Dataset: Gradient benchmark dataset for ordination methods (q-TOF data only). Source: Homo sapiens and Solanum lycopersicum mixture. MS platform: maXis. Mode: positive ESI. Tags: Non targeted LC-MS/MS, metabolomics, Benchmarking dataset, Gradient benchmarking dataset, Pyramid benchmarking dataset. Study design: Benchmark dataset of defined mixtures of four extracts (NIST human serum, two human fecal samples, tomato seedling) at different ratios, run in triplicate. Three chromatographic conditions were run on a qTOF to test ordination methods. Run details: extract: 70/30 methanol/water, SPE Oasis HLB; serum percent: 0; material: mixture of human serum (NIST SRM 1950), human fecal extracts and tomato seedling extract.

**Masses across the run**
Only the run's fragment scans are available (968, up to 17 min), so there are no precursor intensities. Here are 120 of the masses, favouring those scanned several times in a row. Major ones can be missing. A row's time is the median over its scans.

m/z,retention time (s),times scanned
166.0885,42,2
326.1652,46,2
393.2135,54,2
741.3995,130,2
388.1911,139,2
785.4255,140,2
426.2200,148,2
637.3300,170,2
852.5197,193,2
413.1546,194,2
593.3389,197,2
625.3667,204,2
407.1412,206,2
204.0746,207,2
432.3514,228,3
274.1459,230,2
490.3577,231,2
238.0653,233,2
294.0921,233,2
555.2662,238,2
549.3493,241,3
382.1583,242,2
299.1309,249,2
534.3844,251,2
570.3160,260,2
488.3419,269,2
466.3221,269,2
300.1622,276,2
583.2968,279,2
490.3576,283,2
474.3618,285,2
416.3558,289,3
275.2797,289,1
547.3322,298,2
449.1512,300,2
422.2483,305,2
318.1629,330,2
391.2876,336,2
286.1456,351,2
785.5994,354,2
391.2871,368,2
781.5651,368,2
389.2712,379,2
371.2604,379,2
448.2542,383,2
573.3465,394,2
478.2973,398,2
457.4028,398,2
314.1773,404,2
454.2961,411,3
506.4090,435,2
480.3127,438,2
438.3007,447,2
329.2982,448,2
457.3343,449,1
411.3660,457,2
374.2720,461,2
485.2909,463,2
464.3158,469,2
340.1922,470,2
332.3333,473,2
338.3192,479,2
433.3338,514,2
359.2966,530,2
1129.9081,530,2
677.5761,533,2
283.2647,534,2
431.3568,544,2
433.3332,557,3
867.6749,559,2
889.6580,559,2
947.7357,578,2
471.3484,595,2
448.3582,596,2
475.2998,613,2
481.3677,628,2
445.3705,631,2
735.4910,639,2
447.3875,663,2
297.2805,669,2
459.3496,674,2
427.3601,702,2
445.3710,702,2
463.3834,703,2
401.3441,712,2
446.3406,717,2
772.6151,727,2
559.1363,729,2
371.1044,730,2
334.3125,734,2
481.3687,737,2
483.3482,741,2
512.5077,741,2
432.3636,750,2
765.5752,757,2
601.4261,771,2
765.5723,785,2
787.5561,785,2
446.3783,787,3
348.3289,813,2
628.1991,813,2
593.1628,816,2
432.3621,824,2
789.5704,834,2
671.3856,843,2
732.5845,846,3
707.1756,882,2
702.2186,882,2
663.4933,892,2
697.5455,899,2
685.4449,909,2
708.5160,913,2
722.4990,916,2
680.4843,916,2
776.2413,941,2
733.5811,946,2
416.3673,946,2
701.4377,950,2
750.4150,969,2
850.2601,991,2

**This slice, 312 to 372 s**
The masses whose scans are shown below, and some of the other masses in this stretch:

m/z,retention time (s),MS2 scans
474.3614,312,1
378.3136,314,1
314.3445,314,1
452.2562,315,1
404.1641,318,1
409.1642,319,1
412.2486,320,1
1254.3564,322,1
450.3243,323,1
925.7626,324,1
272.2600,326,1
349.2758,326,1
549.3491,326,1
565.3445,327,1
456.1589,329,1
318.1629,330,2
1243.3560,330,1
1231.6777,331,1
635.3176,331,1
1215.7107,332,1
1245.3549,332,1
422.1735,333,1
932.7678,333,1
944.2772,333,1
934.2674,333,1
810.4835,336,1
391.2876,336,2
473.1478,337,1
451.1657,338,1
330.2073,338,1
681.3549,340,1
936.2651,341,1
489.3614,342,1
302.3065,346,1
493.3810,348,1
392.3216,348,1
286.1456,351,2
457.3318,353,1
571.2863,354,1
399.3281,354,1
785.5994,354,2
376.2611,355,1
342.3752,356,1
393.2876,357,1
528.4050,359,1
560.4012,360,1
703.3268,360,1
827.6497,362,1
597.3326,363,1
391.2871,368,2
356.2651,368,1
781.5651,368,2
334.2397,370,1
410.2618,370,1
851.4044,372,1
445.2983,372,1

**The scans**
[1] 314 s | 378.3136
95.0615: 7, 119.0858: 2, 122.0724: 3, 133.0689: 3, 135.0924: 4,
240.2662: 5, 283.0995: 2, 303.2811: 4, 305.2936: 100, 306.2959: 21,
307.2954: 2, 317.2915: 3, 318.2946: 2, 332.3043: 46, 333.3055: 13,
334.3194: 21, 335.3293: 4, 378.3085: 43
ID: Losses from the precursor: CO2 to 334.3194, CH2O2 to 332.3043. Tentative formulas, best first: C22H40N3O2+ 0.50. Top candidate: [M+H]+ of C22H39N3O2. If C22H40N3O2+: fragments: 334.3194 C21H40N3+, 332.3043 C21H38N3+, 305.2936 C20H37N2+. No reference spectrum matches.

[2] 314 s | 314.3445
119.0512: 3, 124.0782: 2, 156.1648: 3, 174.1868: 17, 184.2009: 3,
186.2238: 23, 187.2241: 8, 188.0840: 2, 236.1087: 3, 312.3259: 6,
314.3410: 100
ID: The ion is C20H44NO+. This scan alone may not settle the call.

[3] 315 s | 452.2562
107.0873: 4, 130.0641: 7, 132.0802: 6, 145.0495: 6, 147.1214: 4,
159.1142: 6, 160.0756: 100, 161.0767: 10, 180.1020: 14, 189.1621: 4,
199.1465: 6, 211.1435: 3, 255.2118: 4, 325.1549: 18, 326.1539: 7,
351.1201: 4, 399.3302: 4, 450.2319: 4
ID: Low-mass fragments fit 132.0802 C9H10N+, 130.0641 C9H8N+. Formula: undetermined. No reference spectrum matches.

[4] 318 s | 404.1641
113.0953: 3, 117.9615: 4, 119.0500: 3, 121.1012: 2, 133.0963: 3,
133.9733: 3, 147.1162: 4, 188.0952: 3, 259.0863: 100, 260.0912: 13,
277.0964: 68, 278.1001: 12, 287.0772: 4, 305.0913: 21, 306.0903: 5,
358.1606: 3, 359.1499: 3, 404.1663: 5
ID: Ion C23H22N3O4+, likely [M+H]+ of C23H21N3O4; structure open. (p = 0.83).
Peak assignments: 259.0863: C17H11N2O+; 277.0964: C17H13N2O2+; 305.0913: C18H13N2O3+ loss of C5H9NO; 306.0903: C22H12NO+

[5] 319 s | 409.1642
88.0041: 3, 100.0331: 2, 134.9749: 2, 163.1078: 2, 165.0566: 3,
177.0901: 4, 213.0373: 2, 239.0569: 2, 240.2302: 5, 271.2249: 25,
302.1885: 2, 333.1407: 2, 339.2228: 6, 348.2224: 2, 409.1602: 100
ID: Best ion formula, uncertain: C22H26NaO6+. Another ion of the same compound would help confirm this.

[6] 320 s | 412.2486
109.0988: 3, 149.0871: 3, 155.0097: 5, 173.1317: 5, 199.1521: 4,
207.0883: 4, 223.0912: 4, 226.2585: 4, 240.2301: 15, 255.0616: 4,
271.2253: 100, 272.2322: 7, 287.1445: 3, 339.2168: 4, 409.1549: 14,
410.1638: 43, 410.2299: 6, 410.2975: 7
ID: [M+H]+ of LPE 13:0, C18H38NO7P (rule-based lipid annotation).
Peak assignments: 155.0097: C3H8O5P+; 173.1317: C13H17+; 271.2253: C16H31O3+

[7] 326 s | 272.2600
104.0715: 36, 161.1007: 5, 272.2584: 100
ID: The ion is C16H34NO2+. This scan alone may not settle the call.

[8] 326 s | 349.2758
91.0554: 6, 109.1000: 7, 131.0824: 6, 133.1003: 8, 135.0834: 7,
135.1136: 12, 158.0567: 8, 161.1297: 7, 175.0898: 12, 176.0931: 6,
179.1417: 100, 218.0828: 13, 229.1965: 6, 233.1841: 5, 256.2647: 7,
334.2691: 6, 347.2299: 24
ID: Best ion formula, uncertain: C22H37O3+. (p = 0.64).
Peak assignments: 109.1000: C8H13+; 133.1003: C10H13+; 179.1417: C12H19O+

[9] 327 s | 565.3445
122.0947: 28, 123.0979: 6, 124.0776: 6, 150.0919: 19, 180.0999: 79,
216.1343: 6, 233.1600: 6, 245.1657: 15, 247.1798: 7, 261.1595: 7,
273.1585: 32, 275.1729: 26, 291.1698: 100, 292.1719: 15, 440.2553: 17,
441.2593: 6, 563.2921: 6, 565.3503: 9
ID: Best ion formula, uncertain: C32H45N4O5+. (p = 0.74).
Peak assignments: 150.0919: C9H12NO+; 180.0999: C8H12N4O+•; 216.1343: C9H18N3O3+; 233.1600: C9H21N4O3+; 247.1798: C15H23N2O+; 261.1595: C15H21N2O2+; 273.1585: C16H21N2O2+; 291.1698: C16H23N2O3+

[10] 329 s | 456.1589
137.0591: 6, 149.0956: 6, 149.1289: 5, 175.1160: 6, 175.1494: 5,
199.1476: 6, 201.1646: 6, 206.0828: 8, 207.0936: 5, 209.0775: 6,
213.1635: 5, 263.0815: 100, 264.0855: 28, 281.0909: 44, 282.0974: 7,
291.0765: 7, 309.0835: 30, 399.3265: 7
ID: Ion C26H22N3O5+, likely [M+H]+ of C26H21N3O5; structure open. (p = 0.86).
Peak assignments: 137.0591: C8H9O2+; 149.0956: C10H13O+; 263.0815: C16H11N2O2+; 281.0909: C16H13N2O3+; 291.0765: C17H11N2O3+
Chance of each structure for C26H21N3O5 [M+H]+: O=C(NC(Cc1ccccc1)C(=O)O)c1cc2c([nH]c3ccccc32)c(-c2ccc(CO)o2)n1 (in silico) 21%; none of these 79%

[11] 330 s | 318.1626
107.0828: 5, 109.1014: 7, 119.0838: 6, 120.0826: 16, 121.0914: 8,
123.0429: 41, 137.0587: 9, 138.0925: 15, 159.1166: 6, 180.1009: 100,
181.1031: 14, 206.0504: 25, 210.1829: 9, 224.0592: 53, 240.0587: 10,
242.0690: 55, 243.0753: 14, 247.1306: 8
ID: Low-mass fragments fit 159.1166 C12H15+, 109.1014 C8H13+. Formula: undetermined. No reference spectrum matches.

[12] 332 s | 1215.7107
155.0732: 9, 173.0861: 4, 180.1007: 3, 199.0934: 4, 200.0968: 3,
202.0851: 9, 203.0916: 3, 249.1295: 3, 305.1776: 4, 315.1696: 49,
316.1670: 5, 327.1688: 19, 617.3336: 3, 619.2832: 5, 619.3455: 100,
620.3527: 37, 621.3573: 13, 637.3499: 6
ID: Best ion formula, uncertain: C66H96N8NaO12+. Much of the strong signal is not assigned to this ion.

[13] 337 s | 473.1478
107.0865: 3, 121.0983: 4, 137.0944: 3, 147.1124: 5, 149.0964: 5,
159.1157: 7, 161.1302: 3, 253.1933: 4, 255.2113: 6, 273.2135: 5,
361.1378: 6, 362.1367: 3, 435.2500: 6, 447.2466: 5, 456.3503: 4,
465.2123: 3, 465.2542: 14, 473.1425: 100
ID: The ion is C22H27ClN2NaO6+. Another ion of the same compound would help confirm this.

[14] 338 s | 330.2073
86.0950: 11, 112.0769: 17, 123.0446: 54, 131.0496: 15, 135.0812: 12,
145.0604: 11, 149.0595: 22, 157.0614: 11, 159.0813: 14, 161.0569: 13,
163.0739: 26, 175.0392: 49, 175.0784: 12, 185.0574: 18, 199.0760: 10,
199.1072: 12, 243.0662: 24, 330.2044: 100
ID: Formula: undetermined. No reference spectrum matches.

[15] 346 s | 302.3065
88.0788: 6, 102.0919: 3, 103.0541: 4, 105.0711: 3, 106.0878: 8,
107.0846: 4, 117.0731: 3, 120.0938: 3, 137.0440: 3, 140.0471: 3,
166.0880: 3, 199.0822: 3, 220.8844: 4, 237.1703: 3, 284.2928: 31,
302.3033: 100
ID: Ion C18H40NO2+, likely [M+H]+ of C18H39NO2; structure open.

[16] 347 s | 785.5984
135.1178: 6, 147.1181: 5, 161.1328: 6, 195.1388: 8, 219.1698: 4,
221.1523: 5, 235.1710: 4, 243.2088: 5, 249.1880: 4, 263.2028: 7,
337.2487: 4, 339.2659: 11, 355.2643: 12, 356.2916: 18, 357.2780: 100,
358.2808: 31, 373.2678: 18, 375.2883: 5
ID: The ion is C48H81O8+. This scan alone may not settle the call. (p = 0.97).
Peak assignments: 161.1328: C12H17+; 221.1523: C14H21O2+; 339.2659: C24H35O+; 357.2780: C24H37O2+; 375.2883: C24H39O3+

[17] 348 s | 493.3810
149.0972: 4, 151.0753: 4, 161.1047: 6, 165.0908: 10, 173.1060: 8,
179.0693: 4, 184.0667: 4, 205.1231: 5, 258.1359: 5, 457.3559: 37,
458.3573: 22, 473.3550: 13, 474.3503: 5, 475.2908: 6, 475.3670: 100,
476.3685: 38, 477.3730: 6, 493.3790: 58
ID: Losses from the precursor: H2O to 475.3670, 2 H2O to 457.3559. Formula: undetermined. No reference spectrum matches.

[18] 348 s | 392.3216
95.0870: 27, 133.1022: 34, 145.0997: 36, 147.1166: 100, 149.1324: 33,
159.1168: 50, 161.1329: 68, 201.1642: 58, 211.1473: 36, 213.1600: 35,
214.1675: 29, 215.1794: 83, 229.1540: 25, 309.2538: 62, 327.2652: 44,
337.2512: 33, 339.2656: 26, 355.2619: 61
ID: Low-mass fragments fit 159.1168 C12H15+, 149.1324 C11H17+, 147.1166 C11H15+. Formula: undetermined. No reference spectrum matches.

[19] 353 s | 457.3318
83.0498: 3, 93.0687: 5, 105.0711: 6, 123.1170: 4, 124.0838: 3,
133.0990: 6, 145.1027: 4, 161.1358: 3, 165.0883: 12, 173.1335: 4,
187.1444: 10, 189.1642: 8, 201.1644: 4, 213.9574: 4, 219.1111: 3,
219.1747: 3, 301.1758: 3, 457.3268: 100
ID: Best ion formula, uncertain: C27H46NaO4+.

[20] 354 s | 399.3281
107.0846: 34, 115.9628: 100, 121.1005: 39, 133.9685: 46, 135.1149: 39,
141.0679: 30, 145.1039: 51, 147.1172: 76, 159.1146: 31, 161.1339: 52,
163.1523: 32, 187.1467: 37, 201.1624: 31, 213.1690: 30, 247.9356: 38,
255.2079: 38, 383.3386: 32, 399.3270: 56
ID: Best ion formula, uncertain: C27H43O2+.

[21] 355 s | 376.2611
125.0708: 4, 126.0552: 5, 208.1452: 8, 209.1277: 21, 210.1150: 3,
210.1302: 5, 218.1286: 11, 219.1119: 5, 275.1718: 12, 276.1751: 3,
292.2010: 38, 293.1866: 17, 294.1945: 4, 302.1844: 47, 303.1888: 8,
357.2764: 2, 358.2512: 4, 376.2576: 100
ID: [M+H]+ of C21H33N3O3; best candidate, uncertain: CC(C)(C)C(=O)Nc1cc(NC(=O)C(C)(C)C)cc(NC(=O)C(C)(C)C)c1. (p = 0.51). Likely class: Benzene and substituted derivatives.
Peak assignments: 125.0708: C6H9N2O+; 126.0552: C6H8NO2+; 208.1452: C13H20O2+•; 209.1277: C11H17N2O2+; 218.1286: C12H16N3O+; 219.1119: C12H15N2O2+; 292.2010: C16H26N3O2+ loss of C5H8O; 293.1866: C16H25N2O3+ loss of C5H9N; 294.1945: C19H24N3+; 302.1844: C17H24N3O2+ loss of C4H10O; 376.2576: C21H34N3O3+ (precursor)
Chance of each structure for C21H33N3O3 [M+H]+: CC(C)(C)C(=O)Nc1cc(NC(=O)C(C)(C)C)cc(NC(=O)C(C)(C)C)c1 51%; none of these 49%

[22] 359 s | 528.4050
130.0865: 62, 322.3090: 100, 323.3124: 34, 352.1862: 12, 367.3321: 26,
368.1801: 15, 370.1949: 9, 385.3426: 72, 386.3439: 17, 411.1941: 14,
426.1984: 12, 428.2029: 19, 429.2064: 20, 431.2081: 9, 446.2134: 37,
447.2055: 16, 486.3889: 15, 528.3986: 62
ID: Losses from the precursor: C2H2O to 486.3889. Low-mass fragments fit 130.0865 C6H12NO2+. Formula: undetermined. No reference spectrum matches.

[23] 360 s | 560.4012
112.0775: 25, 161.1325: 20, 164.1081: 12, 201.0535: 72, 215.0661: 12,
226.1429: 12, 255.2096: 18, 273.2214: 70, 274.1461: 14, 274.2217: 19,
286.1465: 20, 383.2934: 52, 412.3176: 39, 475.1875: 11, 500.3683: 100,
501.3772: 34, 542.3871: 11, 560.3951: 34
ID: Losses from the precursor: H2O to 542.3871. Low-mass fragments fit 161.1325 C12H17+. Formula: undetermined. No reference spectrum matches.

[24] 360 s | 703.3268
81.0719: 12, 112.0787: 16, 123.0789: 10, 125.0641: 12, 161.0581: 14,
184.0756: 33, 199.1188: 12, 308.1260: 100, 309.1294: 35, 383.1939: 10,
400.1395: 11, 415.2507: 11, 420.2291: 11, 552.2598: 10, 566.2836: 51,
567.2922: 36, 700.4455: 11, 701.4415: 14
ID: Formula: undetermined. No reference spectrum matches.

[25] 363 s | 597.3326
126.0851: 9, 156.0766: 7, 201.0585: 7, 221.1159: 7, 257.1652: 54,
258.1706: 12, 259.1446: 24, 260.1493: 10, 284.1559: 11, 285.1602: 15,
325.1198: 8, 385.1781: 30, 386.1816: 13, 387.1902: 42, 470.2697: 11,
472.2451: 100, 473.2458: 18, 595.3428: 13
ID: Low-mass fragments fit 156.0766 C6H10N3O2+. Formula: undetermined. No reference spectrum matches.

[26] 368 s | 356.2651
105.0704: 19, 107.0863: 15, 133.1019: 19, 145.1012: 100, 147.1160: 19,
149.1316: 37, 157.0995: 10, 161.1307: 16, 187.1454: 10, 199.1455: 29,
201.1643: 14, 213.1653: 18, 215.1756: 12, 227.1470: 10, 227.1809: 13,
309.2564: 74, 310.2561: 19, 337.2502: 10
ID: Losses from the precursor: CH2O2 to 310.2561. Low-mass fragments fit 149.1316 C11H17+, 147.1160 C11H15+, 145.1012 C11H13+, 105.0704 C8H9+. Formula: undetermined. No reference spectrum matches.

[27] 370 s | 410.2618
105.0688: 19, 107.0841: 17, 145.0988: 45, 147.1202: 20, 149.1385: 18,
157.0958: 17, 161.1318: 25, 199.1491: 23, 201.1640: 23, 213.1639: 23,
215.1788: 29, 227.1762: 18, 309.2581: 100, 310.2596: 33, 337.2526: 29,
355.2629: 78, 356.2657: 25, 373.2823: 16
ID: Low-mass fragments fit 161.1318 C12H17+. Formula: undetermined. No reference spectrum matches.

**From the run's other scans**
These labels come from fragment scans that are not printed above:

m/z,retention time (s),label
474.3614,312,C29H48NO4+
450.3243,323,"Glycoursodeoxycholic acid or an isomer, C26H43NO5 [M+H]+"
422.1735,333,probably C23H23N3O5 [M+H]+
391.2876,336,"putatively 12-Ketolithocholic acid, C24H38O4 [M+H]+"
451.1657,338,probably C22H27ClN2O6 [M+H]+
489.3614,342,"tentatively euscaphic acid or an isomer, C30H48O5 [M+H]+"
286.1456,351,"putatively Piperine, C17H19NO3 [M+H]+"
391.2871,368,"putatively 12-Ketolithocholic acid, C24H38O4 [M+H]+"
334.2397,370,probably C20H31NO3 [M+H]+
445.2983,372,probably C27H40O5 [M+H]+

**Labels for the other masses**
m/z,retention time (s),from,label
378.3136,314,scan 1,unknown
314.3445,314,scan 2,probably C20H44NO+
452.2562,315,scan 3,unknown
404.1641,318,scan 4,probably C23H21N3O4 [M+H]+
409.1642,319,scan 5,tentatively C22H26NaO6+
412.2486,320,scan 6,"LPE 13:0, C18H38NO7P [M+H]+"
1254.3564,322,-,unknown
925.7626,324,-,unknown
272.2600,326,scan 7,probably C16H34NO2+
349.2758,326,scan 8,tentatively C22H37O3+
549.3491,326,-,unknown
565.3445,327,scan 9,tentatively C32H45N4O5+
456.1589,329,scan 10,probably C26H21N3O5 [M+H]+
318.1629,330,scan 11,unknown
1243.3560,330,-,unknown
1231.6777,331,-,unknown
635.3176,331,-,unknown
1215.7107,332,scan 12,tentatively C66H96N8NaO12+ (the spectrum may be mixed)
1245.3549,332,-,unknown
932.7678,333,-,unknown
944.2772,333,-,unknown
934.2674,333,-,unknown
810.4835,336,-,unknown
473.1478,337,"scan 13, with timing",probably [M+Na]+ of the molecule that gives 451.1657 (C22H27ClN2O6)
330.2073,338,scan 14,unknown
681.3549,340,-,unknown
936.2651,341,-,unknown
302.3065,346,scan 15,probably C18H39NO2 [M+H]+
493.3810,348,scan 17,unknown
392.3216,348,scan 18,unknown
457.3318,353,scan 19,tentatively C27H46NaO4+
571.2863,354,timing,probably [2M+H]+ of the molecule that gives 286.1456 (putatively Piperine)
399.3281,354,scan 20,tentatively C27H43O2+
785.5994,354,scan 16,probably C48H81O8+
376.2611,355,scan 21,"tentatively CC(C)(C)C(=O)Nc1cc(NC(=O)C(C)(C)C)cc(NC(=O)C(C)(C)C)c1, C21H33N3O3 [M+H]+, usually a lab contaminant"
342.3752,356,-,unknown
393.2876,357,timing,"probably [M+NH4]+ of the molecule that gives 376.2611 (C21H33N3O3), usually a lab contaminant"
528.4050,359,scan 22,unknown
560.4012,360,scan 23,unknown
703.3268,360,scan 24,unknown
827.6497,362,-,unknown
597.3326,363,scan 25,unknown
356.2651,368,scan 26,unknown
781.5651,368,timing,probably [2M+H]+ of the molecule that gives 391.2871 (putatively 12-Ketolithocholic acid)
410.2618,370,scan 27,unknown
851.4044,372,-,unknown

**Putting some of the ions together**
- At 338 s, 2 masses probably come from one molecule, C22H27ClN2O6: 451.1657 [M+H]+ and 473.1478 [M+Na]+.
- At 351 s, 2 masses probably come from one molecule, putatively Piperine (C17H19NO3): 286.1456 [M+H]+ and 571.2863 [2M+H]+.
- At 355 s, 2 masses probably come from one molecule, tentatively CC(C)(C)C(=O)Nc1cc(NC(=O)C(C)(C)C)cc(NC(=O)C(C)(C)C)c1 (C21H33N3O3), usually a lab contaminant: 376.2611 [M+H]+ and 393.2876 [M+NH4]+.
- At 368 s, 2 masses probably come from one molecule, putatively 12-Ketolithocholic acid (C24H38O4): 391.2871 [M+H]+ and 781.5651 [2M+H]+.